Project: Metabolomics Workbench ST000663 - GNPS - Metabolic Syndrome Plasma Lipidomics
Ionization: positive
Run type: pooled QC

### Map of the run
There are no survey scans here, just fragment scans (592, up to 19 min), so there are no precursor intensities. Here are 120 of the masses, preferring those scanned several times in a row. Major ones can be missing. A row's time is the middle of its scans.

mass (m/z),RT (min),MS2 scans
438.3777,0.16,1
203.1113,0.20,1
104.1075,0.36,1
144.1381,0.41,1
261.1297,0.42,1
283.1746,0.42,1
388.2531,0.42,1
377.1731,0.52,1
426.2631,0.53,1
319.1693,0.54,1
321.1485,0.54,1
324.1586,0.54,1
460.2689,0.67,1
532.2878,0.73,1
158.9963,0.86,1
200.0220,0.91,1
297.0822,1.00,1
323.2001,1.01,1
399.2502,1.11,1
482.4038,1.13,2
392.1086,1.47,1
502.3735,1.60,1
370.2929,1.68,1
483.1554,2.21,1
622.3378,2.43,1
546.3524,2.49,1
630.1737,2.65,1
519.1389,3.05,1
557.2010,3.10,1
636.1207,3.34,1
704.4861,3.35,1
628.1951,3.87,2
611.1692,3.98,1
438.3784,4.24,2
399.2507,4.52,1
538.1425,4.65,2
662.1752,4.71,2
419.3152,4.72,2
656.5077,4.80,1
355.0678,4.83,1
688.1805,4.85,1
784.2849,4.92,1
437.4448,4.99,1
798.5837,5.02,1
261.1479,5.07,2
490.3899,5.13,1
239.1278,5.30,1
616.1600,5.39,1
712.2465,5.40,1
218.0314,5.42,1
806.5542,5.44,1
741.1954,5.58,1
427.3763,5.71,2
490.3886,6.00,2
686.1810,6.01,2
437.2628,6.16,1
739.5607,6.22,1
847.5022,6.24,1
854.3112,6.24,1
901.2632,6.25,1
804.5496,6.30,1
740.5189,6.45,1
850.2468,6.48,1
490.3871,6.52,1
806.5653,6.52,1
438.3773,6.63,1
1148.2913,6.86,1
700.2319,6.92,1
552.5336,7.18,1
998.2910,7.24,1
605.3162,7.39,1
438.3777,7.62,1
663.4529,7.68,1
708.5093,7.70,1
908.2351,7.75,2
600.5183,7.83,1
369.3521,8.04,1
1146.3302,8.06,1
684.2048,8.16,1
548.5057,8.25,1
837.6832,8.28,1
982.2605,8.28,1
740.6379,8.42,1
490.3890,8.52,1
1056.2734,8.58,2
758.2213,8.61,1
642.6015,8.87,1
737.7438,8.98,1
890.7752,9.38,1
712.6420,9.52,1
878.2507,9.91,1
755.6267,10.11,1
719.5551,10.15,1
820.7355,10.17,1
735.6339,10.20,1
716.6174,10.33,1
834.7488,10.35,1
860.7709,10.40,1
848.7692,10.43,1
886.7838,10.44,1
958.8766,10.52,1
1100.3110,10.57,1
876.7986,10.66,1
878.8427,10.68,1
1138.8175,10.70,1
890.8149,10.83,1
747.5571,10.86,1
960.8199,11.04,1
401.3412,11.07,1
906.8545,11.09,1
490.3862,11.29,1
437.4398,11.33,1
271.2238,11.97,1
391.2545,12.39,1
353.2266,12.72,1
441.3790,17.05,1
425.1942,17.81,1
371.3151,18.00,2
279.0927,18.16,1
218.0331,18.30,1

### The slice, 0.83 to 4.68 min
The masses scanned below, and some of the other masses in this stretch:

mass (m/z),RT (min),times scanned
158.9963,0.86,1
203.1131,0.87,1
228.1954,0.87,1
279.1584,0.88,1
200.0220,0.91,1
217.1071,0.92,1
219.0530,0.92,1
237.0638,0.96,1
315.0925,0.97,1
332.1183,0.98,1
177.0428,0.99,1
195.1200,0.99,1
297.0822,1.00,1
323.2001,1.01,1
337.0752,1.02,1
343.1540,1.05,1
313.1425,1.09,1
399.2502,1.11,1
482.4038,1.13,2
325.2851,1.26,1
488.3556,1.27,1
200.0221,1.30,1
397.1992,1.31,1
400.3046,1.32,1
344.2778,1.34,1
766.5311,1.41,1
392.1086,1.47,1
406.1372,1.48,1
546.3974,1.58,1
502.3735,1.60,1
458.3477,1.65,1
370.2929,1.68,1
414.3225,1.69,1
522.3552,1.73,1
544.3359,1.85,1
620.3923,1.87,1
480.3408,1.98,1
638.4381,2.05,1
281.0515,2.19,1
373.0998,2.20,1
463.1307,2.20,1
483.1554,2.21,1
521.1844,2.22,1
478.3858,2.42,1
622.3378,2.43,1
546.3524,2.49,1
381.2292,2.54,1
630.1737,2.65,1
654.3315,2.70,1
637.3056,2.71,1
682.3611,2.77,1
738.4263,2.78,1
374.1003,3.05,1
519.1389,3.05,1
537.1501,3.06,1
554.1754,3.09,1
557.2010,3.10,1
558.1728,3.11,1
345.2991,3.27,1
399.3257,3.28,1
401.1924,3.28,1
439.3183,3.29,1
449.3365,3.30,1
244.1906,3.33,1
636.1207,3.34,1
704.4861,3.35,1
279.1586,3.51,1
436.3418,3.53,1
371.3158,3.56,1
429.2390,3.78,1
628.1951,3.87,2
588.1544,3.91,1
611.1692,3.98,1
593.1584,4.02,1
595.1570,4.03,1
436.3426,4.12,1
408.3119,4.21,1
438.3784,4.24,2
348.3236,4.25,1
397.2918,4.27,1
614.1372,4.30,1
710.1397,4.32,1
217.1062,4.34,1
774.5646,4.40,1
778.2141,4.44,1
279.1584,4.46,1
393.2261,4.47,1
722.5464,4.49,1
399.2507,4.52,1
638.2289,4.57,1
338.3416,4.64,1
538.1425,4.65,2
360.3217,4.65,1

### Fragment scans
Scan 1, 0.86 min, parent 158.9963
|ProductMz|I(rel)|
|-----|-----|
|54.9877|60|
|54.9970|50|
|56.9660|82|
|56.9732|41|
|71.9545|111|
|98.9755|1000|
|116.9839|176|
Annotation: Likely inorganic or metal-containing ion. (p = 0.80)

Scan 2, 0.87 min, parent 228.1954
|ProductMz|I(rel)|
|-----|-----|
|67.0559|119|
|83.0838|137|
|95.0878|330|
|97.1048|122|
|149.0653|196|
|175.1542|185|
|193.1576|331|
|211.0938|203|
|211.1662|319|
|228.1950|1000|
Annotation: Composition C13H26NO2+; not identified further.

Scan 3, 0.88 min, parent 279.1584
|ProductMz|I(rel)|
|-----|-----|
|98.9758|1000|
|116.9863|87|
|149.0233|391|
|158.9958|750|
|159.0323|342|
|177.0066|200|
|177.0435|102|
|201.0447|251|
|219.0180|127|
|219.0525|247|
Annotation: Likely calcium adduct ion: CaC10H27N2O4+. (p = 0.73)

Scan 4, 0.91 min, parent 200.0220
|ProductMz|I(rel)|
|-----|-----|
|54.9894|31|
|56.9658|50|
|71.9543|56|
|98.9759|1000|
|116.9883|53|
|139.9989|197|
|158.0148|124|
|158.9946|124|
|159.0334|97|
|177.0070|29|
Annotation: Likely calcium adduct ion: CaC6H10NO4+. (p = 0.80)

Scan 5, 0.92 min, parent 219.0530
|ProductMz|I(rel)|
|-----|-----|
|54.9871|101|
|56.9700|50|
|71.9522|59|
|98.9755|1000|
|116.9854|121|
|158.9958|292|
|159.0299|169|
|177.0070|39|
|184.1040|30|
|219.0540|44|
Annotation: Likely metal adduct ion. (p = 0.60)

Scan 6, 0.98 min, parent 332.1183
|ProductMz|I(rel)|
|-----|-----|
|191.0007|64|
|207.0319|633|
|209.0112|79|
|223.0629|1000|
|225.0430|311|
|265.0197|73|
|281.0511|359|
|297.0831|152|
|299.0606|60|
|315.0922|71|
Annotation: Likely siloxane background ion. (p = 0.95)

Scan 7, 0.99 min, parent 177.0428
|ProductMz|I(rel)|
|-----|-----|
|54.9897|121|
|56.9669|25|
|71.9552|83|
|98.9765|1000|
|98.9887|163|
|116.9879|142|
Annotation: Likely metal adduct ion. (p = 0.84)

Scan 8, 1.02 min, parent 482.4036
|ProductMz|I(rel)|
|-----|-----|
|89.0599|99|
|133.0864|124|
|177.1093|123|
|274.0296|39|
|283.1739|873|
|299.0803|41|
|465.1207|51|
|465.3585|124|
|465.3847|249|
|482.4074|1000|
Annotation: Tentative composition C25H56NO7+. This scan alone may not settle the call. (p = 0.72).
Ranked candidates for C25H52O7 [M+NH4]+:
- CCCCCCCCCCCCCOCCOCCOCCOCCOCCOCCO (0.21)
- CCCCCCCCCCCC(C)OCCOCCOCCOCCOCCOCCO (in silico) (0.03)
- not listed (0.76)
Fragment ions:
- m/z 283.1739 C12H27O7+
- m/z 482.4074 C25H56NO7+ precursor

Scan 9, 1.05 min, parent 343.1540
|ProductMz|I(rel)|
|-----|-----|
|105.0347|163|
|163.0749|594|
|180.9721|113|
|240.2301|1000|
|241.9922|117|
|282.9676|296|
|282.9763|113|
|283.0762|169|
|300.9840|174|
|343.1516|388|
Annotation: Composition C20H23O5+; not identified further. This scan alone may not settle the call.

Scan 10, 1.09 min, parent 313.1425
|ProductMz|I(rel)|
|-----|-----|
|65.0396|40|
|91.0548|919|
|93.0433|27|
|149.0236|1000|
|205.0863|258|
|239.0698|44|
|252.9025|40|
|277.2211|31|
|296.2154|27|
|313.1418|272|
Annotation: Likely Benzyl butyl phthalate, CCCCOC(=O)c1ccccc1C(=O)OCc1ccccc1 or a close isomer (C19H20O4, [M+H]+). (p = 0.80). Class: Benzene and substituted derivatives.
Ranked candidates for C19H20O4 [M+H]+:
- Benzyl butyl phthalate, CCCCOC(=O)c1ccccc1C(=O)OCc1ccccc1 (0.44)
- not listed (0.56)
Fragment ions:
- m/z 91.0548 C7H7+
- m/z 149.0236 C8H5O3+
- m/z 205.0863 C12H13O3+
- m/z 239.0698 C15H11O3+
- m/z 313.1418 C19H21O4+ precursor

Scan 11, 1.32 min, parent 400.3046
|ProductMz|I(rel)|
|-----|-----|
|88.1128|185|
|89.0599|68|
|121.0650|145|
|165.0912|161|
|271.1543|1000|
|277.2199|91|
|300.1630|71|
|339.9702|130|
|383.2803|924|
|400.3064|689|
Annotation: Composition C22H42NO5+; not identified further. (p = 1.00). Class: Benzene and substituted derivatives.
Fragment ions:
- m/z 121.0650 C8H9O+
- m/z 165.0912 C10H13O2+
- m/z 271.1543 C14H23O5+
- m/z 383.2803 C22H39O5+
- m/z 400.3064 C22H42NO5+ precursor

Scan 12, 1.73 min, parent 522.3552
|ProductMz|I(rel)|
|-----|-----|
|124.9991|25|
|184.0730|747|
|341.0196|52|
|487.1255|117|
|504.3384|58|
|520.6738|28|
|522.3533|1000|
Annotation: Composition C26H53NO7P+; not identified further. (p = 0.98). Class: Glycerophospholipids. This scan alone may not settle the call.
Fragment ions:
- m/z 184.0730 C5H15NO4P+
- m/z 522.3533 C26H53NO7P+ precursor

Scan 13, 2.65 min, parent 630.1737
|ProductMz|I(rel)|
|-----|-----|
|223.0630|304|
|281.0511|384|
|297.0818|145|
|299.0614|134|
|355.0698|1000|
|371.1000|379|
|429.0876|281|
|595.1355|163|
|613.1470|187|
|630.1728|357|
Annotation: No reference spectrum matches. No formula scored well. Precursor loses NH3 to 613.1470, H2O + NH3 to 595.1355.

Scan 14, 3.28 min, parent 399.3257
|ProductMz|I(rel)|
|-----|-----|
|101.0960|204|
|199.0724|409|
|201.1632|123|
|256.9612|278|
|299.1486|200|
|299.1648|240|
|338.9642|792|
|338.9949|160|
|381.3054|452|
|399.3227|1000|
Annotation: Tentative composition C27H43O2+. This spectrum alone may not be enough to confirm it.

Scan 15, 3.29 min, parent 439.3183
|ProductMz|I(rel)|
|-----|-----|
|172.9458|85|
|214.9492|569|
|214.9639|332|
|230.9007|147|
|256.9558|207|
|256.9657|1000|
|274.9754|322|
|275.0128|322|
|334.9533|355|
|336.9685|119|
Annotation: Tentative composition C27H44NaO3+. Another ion of the same compound would help confirm this.

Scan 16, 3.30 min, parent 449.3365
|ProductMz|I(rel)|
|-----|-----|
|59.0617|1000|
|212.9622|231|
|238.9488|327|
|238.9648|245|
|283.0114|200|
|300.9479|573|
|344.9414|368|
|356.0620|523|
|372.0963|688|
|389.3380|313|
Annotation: Tentative composition C26H45N2O4+. Another ion of the same compound would help confirm this.

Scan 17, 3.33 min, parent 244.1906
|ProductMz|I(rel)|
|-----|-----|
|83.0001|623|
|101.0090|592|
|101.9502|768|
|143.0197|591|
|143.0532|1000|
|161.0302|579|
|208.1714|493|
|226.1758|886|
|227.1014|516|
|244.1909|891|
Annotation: Tentative composition C13H26NO3+. Some main peaks are unassigned, so the spectrum may be mixed.

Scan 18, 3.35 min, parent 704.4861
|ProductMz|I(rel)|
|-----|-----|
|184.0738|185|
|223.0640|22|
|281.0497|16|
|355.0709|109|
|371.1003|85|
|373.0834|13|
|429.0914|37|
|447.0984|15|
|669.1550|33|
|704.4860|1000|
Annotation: [M+H]+ of PS O-31:2, C37H70NO9P.

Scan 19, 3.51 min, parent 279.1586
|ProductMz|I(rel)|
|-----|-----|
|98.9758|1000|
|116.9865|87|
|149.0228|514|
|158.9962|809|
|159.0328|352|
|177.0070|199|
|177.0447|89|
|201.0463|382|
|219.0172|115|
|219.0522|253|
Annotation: Likely calcium adduct ion: CaC10H27N2O4+. (p = 0.73)

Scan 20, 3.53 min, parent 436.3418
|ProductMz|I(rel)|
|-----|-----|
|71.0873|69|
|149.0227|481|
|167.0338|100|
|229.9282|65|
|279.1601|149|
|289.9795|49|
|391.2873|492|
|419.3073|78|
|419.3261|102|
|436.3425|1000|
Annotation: Tentative composition C26H46NO4+. This scan alone may not settle the call.

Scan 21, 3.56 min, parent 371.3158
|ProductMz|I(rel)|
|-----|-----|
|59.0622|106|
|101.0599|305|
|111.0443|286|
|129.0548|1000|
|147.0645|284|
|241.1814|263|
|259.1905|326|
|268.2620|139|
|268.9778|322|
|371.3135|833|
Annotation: Composition C22H43O4+; not identified further. This scan alone may not settle the call. (p = 0.96).
Fragment ions:
- m/z 101.0599 C5H9O2+
- m/z 111.0443 C6H7O2+
- m/z 129.0548 C6H9O3+
- m/z 147.0645 C6H11O4+
- m/z 259.1905 C14H27O4+
- m/z 371.3135 C22H43O4+ precursor

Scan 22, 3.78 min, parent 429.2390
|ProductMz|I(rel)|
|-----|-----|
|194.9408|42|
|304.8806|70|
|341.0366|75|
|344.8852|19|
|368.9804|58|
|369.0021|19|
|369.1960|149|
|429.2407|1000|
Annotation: Tentative composition C24H38KO4+. Another ion of the same compound would help confirm this.

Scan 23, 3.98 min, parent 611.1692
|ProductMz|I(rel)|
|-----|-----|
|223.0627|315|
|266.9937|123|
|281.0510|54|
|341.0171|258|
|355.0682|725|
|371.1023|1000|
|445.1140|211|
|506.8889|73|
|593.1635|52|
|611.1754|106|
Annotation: Likely siloxane background ion. (p = 0.95)

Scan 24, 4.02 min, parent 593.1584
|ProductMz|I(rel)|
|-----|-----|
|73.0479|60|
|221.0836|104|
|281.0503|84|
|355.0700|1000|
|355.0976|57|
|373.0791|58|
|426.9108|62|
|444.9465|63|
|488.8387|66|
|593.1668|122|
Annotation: Likely siloxane background ion. (p = 0.95)

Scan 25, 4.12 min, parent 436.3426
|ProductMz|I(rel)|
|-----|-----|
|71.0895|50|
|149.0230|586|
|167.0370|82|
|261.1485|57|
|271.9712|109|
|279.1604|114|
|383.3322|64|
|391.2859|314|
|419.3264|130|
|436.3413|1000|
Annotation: Tentative composition C26H46NO4+. Another ion of the same compound would help confirm this. (p = 0.51).
Fragment ions:
- m/z 149.0230 C8H5O3+
- m/z 279.1604 C16H23O4+
- m/z 391.2859 C24H39O4+
- m/z 436.3413 C26H46NO4+ precursor

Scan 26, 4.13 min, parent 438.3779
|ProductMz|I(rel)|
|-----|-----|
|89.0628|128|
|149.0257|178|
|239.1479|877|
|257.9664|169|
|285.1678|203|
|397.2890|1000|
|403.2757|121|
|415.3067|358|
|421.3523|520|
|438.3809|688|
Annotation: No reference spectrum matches. No formula scored well. Precursor loses NH3 to 421.3523.

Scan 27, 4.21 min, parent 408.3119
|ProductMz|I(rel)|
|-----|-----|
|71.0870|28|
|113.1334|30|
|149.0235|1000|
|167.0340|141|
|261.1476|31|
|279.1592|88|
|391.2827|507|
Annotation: Likely formula C24H38O4 ([M+NH4]+, ion C24H42NO4+). (p = 0.87). Class: Benzene and substituted derivatives.
Fragment ions:
- m/z 149.0235 C8H5O3+
- m/z 167.0340 C8H7O4+
- m/z 279.1592 C16H23O4+
- m/z 391.2827 C24H39O4+

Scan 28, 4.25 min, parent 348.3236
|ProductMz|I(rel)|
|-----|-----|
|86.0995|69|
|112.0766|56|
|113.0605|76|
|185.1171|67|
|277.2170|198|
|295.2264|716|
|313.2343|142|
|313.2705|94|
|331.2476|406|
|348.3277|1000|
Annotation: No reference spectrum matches. No formula scored well.

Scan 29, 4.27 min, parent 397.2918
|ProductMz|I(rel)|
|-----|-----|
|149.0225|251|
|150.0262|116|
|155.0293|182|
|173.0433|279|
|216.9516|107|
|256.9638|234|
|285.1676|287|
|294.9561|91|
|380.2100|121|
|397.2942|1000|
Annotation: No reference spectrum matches. No formula scored well.

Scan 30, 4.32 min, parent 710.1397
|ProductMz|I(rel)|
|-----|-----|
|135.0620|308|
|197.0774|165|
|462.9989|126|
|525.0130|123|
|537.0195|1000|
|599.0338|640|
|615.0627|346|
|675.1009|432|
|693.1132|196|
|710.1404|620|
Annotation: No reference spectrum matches. No formula scored well. Precursor loses NH3 to 693.1132, H2O + NH3 to 675.1009.

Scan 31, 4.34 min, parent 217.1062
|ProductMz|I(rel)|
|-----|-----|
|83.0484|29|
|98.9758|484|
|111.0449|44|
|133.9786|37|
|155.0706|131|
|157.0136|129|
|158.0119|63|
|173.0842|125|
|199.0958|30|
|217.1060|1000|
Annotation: Tentative composition C10H17O5+. This spectrum alone may not be enough to confirm it.

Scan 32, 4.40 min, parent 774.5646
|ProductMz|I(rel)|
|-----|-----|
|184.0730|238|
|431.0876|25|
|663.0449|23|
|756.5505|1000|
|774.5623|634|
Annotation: Probably PC 34:2;O, C42H80NO9P, as [M+H]+. (p = 0.75).
Fragment ions:
- m/z 184.0730 C5H15NO4P+
- m/z 756.5505 C42H79NO8P+
- m/z 774.5623 C42H81NO9P+ precursor

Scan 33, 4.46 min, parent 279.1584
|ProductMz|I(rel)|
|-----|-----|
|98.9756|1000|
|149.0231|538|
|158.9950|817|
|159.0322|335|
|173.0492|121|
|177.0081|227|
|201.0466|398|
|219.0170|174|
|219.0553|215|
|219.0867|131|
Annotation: Likely calcium adduct ion: CaC10H27N2O4+. (p = 0.73)

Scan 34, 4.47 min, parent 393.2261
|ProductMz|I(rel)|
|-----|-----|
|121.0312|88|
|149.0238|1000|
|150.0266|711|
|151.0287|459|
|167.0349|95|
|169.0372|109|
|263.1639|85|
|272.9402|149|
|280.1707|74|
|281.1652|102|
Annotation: Tentative composition C22H33O6+. This spectrum alone may not be enough to confirm it.

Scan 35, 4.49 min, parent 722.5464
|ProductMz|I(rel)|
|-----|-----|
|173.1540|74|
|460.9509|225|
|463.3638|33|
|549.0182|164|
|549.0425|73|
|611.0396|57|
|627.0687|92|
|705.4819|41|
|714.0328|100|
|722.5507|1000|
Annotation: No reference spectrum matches. No formula scored well. Fragments with one fitting formula: 173.1540 C10H21O2+.

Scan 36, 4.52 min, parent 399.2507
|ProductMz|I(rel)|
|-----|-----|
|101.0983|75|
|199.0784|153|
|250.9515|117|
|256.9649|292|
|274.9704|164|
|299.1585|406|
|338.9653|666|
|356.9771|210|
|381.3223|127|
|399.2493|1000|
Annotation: Tentative composition C18H40O7P+. Some main peaks are unassigned, so the spectrum may be mixed.

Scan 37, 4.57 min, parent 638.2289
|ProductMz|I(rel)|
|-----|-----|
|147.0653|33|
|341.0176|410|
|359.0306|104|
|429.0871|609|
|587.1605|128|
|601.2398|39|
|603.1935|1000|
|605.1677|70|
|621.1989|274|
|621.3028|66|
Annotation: Likely siloxane background ion. (p = 0.95)

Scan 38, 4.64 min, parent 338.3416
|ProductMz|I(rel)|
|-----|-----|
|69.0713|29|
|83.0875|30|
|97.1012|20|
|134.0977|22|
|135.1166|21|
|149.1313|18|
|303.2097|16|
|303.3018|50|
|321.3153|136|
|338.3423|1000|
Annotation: Composition C22H44NO+; not identified further. This scan alone may not settle the call.

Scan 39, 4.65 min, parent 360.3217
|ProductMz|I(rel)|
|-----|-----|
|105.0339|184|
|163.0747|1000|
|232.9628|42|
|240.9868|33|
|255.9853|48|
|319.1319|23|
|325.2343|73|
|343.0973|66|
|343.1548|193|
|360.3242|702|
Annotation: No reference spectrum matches. Formula candidates: C19H42N3O3+, score 0.08.

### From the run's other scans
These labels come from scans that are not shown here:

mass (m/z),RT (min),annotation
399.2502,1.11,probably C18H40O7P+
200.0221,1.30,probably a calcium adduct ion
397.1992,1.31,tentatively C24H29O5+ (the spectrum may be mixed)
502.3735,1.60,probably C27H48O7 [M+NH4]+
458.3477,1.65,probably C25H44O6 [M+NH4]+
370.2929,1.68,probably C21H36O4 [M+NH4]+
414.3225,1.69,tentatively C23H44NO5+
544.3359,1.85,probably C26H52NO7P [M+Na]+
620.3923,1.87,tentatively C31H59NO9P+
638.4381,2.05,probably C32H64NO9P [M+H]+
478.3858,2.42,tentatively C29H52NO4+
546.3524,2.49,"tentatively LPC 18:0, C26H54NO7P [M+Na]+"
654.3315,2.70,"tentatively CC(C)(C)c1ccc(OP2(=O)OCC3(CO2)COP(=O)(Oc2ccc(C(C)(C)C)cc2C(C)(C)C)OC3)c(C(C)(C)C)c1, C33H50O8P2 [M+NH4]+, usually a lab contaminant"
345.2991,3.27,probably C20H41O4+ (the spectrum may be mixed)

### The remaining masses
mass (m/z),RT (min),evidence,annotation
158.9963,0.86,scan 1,probably an inorganic or metal-containing ion
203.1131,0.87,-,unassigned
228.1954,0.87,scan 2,probably C13H26NO2+
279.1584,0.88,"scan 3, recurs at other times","probably a calcium adduct ion (perhaps background, or a peak's tail)"
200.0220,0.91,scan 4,probably a calcium adduct ion
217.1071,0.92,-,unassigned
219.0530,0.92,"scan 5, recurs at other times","probably a metal adduct ion (perhaps background, or a peak's tail)"
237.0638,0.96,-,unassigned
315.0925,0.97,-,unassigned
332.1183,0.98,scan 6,probably a siloxane background ion
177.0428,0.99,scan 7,probably a metal adduct ion
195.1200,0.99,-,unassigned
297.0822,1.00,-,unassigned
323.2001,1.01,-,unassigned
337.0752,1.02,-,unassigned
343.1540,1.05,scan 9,probably C20H23O5+
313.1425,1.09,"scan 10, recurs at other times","likely Benzyl butyl phthalate or an isomer, C19H20O4 [M+H]+, usually a lab contaminant (perhaps background, or a peak's tail)"
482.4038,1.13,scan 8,tentatively C25H56NO7+
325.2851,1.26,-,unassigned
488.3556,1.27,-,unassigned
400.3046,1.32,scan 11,C22H42NO5+
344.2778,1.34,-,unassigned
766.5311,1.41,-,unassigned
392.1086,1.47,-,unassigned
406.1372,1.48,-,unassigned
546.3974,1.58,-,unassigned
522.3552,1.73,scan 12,probably C26H53NO7P+
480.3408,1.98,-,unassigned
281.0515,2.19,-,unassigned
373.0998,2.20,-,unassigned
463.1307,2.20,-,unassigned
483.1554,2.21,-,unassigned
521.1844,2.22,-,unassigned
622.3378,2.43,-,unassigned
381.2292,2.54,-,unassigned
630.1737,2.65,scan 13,unassigned
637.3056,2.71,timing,"probably [M+H]+ of the molecule that gives 654.3315 (C33H50O8P2), usually a lab contaminant"
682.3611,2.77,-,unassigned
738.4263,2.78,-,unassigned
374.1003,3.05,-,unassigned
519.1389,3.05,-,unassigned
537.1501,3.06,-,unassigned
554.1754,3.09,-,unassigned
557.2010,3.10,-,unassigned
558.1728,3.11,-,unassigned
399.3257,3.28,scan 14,tentatively C27H43O2+
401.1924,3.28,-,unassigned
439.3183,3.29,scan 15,tentatively C27H44NaO3+
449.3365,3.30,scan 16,tentatively C26H45N2O4+
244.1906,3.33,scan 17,tentatively C13H26NO3+ (the spectrum may be mixed)
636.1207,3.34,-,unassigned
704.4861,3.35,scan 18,"likely PS O-31:2, C37H70NO9P [M+H]+"
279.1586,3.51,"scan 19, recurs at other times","probably a calcium adduct ion (perhaps background, or a peak's tail)"
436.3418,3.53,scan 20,tentatively C26H46NO4+
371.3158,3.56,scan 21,probably C22H43O4+
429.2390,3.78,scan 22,tentatively C24H38KO4+
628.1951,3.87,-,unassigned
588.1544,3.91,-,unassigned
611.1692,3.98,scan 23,probably a siloxane background ion
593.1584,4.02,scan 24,probably a siloxane background ion
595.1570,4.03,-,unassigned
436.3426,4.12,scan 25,tentatively C26H46NO4+
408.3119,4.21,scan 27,probably C24H38O4 [M+NH4]+
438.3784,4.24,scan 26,unassigned
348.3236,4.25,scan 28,unassigned
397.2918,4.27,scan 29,unassigned
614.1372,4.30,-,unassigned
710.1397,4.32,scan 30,unassigned
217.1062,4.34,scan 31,tentatively C10H17O5+
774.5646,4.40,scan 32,"likely PC 34:2;O, C42H80NO9P [M+H]+"
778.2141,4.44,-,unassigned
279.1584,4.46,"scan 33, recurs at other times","probably a calcium adduct ion (perhaps background, or a peak's tail)"
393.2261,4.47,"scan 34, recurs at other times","tentatively C22H33O6+ (perhaps background, or a peak's tail)"
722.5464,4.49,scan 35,unassigned
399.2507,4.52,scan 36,tentatively C18H40O7P+ (the spectrum may be mixed)
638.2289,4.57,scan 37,probably a siloxane background ion
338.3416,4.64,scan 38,probably C22H44NO+
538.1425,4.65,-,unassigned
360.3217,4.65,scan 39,unassigned

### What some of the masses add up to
- At 2.70 min, 2 masses probably come from one molecule, tentatively CC(C)(C)c1ccc(OP2(=O)OCC3(CO2)COP(=O)(Oc2ccc(C(C)(C)C)cc2C(C)(C)C)OC3)c(C(C)(C)C)c1 (C33H50O8P2), usually a lab contaminant: 654.3315 [M+NH4]+ and 637.3056 [M+H]+.